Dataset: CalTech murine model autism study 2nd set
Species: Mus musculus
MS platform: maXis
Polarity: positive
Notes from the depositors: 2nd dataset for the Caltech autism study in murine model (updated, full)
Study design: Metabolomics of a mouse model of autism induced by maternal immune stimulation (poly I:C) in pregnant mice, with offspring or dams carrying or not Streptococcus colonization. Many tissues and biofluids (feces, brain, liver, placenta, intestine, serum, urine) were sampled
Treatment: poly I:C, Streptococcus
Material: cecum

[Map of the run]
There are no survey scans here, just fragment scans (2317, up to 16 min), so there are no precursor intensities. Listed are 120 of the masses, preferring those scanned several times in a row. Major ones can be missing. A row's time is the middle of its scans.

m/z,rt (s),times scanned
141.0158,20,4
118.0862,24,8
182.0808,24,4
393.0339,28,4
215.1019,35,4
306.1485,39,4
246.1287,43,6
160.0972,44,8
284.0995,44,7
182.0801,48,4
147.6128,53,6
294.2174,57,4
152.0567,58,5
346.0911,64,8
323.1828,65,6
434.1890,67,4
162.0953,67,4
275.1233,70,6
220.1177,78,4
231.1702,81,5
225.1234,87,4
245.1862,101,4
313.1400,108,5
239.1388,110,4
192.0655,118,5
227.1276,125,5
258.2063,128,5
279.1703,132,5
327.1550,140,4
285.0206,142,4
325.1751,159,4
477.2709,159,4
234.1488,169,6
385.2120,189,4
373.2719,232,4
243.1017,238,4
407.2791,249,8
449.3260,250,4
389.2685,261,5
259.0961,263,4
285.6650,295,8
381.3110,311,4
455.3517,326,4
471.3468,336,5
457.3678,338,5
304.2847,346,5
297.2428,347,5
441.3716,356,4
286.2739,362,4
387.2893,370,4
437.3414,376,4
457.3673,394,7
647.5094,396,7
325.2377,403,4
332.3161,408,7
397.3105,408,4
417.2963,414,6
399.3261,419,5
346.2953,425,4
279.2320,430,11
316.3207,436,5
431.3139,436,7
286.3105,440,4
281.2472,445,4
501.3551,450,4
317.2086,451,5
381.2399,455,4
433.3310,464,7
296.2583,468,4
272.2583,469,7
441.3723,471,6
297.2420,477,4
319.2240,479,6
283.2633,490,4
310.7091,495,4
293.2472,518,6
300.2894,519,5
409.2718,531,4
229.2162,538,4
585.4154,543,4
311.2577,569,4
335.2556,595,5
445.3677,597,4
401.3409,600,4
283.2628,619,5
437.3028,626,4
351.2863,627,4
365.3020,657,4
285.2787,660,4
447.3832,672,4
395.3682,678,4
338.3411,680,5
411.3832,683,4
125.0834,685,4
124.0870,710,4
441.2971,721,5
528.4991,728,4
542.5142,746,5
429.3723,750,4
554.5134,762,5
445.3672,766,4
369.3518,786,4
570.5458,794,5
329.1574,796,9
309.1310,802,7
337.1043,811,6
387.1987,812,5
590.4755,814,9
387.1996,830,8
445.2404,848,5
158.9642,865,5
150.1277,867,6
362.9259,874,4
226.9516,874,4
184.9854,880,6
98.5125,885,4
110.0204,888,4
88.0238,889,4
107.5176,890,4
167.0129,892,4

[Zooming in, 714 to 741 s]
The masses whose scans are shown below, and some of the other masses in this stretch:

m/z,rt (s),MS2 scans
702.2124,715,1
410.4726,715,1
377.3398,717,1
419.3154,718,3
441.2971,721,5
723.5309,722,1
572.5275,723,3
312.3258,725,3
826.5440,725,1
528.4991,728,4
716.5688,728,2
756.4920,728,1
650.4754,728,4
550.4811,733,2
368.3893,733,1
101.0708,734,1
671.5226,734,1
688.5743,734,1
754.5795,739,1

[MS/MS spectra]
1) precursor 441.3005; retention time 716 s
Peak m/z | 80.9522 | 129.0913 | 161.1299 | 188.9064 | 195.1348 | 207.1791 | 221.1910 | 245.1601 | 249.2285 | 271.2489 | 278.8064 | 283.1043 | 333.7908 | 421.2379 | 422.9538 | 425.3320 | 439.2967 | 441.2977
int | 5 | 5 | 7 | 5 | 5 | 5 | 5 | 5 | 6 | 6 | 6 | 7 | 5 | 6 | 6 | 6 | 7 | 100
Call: Best ion formula, uncertain: C26H42NaO4+. This scan alone may not settle the call.

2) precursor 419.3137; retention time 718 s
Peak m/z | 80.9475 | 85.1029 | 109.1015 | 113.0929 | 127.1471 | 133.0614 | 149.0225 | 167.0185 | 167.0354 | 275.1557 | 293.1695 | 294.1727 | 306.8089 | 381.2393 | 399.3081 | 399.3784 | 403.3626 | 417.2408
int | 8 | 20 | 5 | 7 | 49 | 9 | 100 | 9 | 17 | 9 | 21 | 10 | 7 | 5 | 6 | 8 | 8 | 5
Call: Best ion formula, uncertain: C26H43O4+.
Annotated peaks:
109.1015: C8H13+
127.1471: C9H19+
149.0225: C8H5O3+

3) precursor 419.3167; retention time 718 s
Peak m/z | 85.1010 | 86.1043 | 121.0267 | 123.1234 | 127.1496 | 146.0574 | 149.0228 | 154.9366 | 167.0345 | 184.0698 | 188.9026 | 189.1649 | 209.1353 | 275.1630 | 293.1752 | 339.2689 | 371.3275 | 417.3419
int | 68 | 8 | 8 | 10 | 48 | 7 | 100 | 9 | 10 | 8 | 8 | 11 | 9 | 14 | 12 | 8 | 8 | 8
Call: Ion C26H43O4+, likely [M+H]+ of C26H42O4; structure open. This scan alone may not settle the call.
Annotated peaks:
85.1010: C6H13+
149.0228: C8H5O3+
167.0345: C8H7O4+
189.1649: C14H21+
275.1630: C17H23O3+ (loss of C9H20O)
293.1752: C17H25O4+ (loss of C9H18)
339.2689: C24H35O+

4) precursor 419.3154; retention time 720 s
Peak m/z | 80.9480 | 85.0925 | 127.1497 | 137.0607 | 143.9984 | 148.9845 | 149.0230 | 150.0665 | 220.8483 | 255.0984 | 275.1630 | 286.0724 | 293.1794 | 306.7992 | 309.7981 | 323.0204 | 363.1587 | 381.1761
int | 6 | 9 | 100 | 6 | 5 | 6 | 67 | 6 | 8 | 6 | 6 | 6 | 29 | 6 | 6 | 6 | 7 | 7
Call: Ion C26H43O4+, likely [M+H]+ of C26H42O4; structure open. Some main peaks are unassigned, so the spectrum may be mixed.

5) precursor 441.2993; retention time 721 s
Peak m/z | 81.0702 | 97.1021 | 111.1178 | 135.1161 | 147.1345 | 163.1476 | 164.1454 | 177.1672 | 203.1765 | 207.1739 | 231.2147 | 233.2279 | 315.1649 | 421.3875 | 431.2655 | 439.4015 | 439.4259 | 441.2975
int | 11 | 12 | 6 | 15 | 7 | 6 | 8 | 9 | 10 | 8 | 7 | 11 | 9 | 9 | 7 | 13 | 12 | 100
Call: Comes out with scan 3, and together they fit one molecule, C26H42O4, as [M+H]+ there and [M+Na]+ here. Going by this scan only: Best ion formula, uncertain: C28H41O4+. This scan alone may not settle the call.

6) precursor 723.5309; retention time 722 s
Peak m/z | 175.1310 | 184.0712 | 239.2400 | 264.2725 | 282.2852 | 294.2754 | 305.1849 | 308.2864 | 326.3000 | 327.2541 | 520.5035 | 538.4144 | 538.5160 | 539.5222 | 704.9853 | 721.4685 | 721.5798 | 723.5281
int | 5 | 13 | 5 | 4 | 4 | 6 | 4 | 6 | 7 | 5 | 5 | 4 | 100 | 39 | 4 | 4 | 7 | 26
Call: The ion is C40H77NaO7P+. This ion alone may not settle the call.

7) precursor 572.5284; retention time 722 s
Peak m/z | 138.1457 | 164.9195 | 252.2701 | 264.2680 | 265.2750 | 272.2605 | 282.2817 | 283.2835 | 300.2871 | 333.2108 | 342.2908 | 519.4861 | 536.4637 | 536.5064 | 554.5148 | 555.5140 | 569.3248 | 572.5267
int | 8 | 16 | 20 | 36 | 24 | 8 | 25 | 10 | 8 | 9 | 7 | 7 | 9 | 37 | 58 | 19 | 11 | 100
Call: Best ion formula, uncertain: C34H70NO5+.
Annotated peaks:
252.2701: C17H34N+
264.2680: C18H34N+
272.2605: C16H34NO2+
536.5064: C34H66NO3+ (loss of 2 H2O)
554.5148: C34H68NO4+ (loss of H2O)
572.5267: precursor

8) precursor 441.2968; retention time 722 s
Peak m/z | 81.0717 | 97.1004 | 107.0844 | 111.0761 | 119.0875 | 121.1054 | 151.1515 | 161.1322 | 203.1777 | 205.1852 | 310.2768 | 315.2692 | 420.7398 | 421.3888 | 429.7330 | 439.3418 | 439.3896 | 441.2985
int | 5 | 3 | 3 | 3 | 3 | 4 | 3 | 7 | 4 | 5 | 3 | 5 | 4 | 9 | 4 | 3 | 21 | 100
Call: Elutes with scan 3, and together they fit one molecule, C26H42O4, as [M+H]+ there and [M+Na]+ here. That would make the ion C26H42NaO4+.

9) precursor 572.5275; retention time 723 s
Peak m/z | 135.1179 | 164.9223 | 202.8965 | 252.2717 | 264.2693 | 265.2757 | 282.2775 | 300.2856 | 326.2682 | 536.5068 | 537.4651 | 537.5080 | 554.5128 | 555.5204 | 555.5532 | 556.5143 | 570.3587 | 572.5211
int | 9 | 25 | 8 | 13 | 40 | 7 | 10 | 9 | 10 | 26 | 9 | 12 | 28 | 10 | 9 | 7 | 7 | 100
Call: The ion is C34H70NO5+.

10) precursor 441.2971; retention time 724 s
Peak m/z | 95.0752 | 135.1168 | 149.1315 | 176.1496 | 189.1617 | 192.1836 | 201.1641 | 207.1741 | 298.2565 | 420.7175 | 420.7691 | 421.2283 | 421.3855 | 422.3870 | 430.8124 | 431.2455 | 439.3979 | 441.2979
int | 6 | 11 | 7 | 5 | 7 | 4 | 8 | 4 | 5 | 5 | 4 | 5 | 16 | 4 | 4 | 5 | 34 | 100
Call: Comes out with scan 3, and the two masses fit one molecule, C26H42O4, as [M+H]+ there and [M+Na]+ here. Going by this scan only: Best ion formula, uncertain: C28H41O4+. This scan alone may not settle the call.

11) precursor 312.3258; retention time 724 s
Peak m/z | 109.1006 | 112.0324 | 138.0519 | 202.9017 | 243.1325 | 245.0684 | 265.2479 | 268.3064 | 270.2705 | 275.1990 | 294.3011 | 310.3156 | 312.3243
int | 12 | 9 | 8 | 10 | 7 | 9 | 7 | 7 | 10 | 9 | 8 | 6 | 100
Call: Best ion formula, uncertain: C20H42NO+. This scan alone may not settle the call.

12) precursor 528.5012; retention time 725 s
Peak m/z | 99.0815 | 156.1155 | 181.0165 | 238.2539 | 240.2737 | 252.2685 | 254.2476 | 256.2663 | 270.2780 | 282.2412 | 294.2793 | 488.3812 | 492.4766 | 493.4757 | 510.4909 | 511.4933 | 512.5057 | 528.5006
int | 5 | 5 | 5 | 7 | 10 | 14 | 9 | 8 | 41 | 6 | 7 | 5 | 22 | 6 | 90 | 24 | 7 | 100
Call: Ion C32H66NO4+, likely [M+H]+ of C32H65NO4; structure open.
Annotated peaks:
99.0815: C6H11O+
238.2539: C16H32N+
252.2685: C17H34N+
254.2476: C16H32NO+
270.2780: C17H36NO+
282.2412: C17H32NO2+
492.4766: C32H62NO2+ (loss of 2 H2O)
510.4909: C32H64NO3+ (loss of H2O)
528.5006: precursor

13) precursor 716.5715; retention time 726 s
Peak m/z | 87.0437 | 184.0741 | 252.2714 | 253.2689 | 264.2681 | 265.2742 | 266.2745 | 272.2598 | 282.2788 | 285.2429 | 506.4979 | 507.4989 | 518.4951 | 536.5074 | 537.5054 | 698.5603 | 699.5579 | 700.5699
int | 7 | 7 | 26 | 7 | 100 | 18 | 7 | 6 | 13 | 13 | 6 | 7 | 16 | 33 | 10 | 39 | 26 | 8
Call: Level 3: C40H77NO9 | [M+H]+ | HexCer 34:1;O3 or isomer.
Annotated peaks:
264.2681: C18H34N+
272.2598: C16H34NO2+
282.2788: C18H36NO+
536.5074: C34H66NO3+ (loss of C6H12O6)
698.5603: C40H76NO8+ (loss of H2O)

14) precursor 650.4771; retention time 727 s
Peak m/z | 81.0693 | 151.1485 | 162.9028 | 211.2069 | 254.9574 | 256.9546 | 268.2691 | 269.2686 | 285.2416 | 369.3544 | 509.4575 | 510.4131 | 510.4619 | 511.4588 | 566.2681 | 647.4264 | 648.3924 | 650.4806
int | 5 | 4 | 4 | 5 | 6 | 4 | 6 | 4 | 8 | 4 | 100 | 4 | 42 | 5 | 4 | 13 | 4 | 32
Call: phosphatidylethanolamine; PE 29:0; C34H68NO8P; [M+H]+. Only the total of carbons and double bonds is known.
Annotated peaks:
81.0693: C6H9+
211.2069: C14H27O+
285.2416: C17H33O3+
509.4575: C32H61O4+ (loss of C2H8NO4P)
650.4806: precursor

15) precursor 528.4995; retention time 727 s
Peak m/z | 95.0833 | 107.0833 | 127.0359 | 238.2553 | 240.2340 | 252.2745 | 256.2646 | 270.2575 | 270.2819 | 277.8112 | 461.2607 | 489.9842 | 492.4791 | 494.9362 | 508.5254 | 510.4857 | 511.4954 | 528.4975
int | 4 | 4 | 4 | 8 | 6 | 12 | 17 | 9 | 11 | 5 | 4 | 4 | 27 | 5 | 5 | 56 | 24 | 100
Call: Ion C32H66NO4+, likely [M+H]+ of C32H65NO4; structure open.
Annotated peaks:
240.2340: C15H30NO+
256.2646: C16H34NO+
492.4791: C32H62NO2+ (loss of 2 H2O)
510.4857: C32H64NO3+ (loss of H2O)
528.4975: precursor

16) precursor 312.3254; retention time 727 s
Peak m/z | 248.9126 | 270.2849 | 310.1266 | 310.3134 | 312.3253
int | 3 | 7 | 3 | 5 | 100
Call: Best ion formula, uncertain: C20H42NO+. This scan alone may not settle the call.

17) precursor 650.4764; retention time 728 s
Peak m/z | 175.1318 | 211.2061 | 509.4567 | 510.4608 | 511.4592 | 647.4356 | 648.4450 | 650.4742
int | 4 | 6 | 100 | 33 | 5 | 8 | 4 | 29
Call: PE 29:0, C34H68NO8P, [M+H]+; phosphatidylethanolamine by its class-specific fragments. Only the total of carbons and double bonds is known.
Annotated peaks:
211.2061: C14H27O+
509.4567: C32H61O4+ (loss of C2H8NO4P)
650.4742: precursor

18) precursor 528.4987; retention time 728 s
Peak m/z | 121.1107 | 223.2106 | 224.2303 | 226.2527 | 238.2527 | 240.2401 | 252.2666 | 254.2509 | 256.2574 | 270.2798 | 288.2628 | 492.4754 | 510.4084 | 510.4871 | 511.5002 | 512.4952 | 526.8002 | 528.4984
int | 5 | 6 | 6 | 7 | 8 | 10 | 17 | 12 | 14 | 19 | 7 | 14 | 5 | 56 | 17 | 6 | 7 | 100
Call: Likely the lipid Cer 32:0;O3 (C32H65NO4, [M+H]+).
Annotated peaks:
226.2527: C15H32N+
238.2527: C16H32N+
252.2666: C17H34N+
270.2798: C17H36NO+
492.4754: C32H62NO2+ (loss of 2 H2O)
510.4871: C32H64NO3+ (loss of H2O)
528.4984: precursor

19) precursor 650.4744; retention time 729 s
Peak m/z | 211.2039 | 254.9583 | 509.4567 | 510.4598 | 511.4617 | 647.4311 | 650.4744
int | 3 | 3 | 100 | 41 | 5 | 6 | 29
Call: PE 29:0, C34H68NO8P, [M+H]+; phosphatidylethanolamine by its class-specific fragments.
Annotated peaks:
509.4567: C32H61O4+ (loss of C2H8NO4P)
650.4744: precursor

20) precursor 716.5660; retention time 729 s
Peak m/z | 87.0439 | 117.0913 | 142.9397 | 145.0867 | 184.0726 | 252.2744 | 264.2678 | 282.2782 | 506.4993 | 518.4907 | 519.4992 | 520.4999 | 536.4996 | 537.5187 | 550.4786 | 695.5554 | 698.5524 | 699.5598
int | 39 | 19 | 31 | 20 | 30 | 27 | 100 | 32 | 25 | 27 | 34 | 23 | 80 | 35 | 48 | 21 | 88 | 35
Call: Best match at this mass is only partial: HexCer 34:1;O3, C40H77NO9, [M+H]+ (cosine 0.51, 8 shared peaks). Formula: undetermined. Neutral losses: H2O to 698.5524, C6H12O6 to 536.4996. By mass alone: 87.0439 C4H7O2+.

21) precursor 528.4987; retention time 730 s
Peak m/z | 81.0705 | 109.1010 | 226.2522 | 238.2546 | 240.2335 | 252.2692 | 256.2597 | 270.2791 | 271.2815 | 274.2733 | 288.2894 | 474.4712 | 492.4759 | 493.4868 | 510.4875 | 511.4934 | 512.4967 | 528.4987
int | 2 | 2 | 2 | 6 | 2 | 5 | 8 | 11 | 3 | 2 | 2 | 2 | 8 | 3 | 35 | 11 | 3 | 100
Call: Ion C32H66NO4+, likely [M+H]+ of C32H65NO4; structure open.
Annotated peaks:
81.0705: C6H9+
109.1010: C8H13+
226.2522: C15H32N+
238.2546: C16H32N+
240.2335: C15H30NO+
252.2692: C17H34N+
270.2791: C17H36NO+
274.2733: C16H36NO2+
288.2894: C17H38NO2+
492.4759: C32H62NO2+ (loss of 2 H2O)
510.4875: C32H64NO3+ (loss of H2O)
528.4987: precursor

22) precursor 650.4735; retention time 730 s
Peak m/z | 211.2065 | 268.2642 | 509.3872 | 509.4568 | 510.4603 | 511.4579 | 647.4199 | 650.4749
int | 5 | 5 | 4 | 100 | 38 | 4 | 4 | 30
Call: Level 3: PE 29:0 | C34H68NO8P | [M+H]+.
Annotated peaks:
211.2065: C14H27O+
268.2642: C17H34NO+
509.4568: C32H61O4+ (loss of C2H8NO4P)
650.4749: precursor

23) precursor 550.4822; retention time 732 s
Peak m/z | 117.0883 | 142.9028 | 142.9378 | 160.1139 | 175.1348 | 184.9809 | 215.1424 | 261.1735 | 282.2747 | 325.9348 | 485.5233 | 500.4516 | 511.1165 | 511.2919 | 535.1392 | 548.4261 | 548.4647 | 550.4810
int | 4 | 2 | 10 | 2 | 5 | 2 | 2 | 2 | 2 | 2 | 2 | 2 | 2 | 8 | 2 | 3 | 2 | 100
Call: The ion is C32H65NNaO4+. This ion alone may not settle the call.

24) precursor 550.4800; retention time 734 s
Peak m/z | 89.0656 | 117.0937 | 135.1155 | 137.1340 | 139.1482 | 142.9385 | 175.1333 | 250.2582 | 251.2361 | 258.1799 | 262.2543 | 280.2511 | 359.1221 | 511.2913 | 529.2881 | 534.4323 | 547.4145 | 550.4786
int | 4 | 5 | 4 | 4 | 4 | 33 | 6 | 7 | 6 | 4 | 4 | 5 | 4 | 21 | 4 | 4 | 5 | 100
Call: The ion is C32H65NNaO4+. This ion alone may not settle the call.

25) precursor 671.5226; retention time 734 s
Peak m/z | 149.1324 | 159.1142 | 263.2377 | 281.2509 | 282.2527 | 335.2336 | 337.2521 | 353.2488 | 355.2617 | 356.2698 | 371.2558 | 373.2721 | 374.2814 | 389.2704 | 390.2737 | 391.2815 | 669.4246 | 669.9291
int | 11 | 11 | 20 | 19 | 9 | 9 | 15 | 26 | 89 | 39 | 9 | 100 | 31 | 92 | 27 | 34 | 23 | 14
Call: Tentatively cholic acid-C18:2, CCCCCC=CCC=CCCCCCCCC(=O)OC1CCC2(C)C(C1)CC(O)C1C2CC(O)C2(C)C(C(C)CCC(=O)O)CCC12 or a related isomer (C42H70O6, [M+H]+).
Annotated peaks:
149.1324: C11H17+
263.2377: C18H31O+
337.2521: C24H33O+
353.2488: C24H33O2+
355.2617: C24H35O2+
356.2698: C24H36O2+•
371.2558: C24H35O3+
373.2721: C24H37O3+
374.2814: C24H38O3+•
389.2704: C24H37O4+
391.2815: C24H39O4+
Structure candidates for C42H70O6 [M+H]+, most likely first:
cholic acid-C18:2, CCCCCC=CCC=CCCCCCCCC(=O)OC1CCC2(C)C(C1)CC(O)C1C2CC(O)C2(C)C(C(C)CCC(=O)O)CCC12 13%
other 87%

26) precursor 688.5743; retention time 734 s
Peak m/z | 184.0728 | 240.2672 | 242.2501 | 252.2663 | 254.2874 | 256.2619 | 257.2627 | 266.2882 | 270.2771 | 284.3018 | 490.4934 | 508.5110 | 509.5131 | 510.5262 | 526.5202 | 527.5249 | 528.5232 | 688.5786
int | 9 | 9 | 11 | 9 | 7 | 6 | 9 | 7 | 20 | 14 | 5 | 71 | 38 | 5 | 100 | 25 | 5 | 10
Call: Ion C39H78NO8+, likely [M+H]+ of C39H77NO8; structure open. Likely class: Sphingolipids.
Annotated peaks:
240.2672: C16H34N+
256.2619: C16H34NO+
270.2771: C17H36NO+
508.5110: C33H66NO2+ (loss of C6H12O6)
510.5262: C33H68NO2+ (loss of C6H10O6)
526.5202: C33H68NO3+ (loss of C6H10O5)
688.5786: precursor

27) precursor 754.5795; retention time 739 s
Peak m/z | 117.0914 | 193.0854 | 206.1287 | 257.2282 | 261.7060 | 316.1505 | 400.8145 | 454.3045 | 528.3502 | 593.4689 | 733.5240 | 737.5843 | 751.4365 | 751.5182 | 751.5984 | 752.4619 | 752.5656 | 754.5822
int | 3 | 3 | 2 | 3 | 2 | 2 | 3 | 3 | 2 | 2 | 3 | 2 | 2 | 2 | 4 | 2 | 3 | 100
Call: The ion is C41H81NNaO9+. This ion alone may not settle the call.

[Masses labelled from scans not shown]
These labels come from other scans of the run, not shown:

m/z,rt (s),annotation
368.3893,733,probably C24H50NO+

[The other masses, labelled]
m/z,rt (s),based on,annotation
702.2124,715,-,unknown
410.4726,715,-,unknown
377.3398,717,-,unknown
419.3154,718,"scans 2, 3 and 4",probably C26H42O4 [M+H]+
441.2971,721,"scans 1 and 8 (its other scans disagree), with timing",probably [M+Na]+ of the molecule that gives 419.3154 (C26H42O4)
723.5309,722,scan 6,probably C40H77NaO7P+
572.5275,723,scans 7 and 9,tentatively C34H70NO5+
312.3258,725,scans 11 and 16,tentatively C20H42NO+
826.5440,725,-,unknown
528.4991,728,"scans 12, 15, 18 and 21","likely Cer 32:0;O3, C32H65NO4 [M+H]+"
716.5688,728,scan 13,"tentatively HexCer 34:1;O3 or an isomer, C40H77NO9 [M+H]+"
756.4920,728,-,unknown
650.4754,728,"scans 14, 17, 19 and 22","PE 29:0, C34H68NO8P [M+H]+"
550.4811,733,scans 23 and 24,probably C32H65NNaO4+
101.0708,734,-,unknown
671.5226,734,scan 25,"tentatively cholic acid-C18:2 or an isomer, C42H70O6 [M+H]+"
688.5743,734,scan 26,probably C39H77NO8 [M+H]+
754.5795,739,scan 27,probably C41H81NNaO9+

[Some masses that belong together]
- At 718 s, 2 masses probably come from one molecule, C26H42O4: 419.3154 [M+H]+ and 441.2971 [M+Na]+.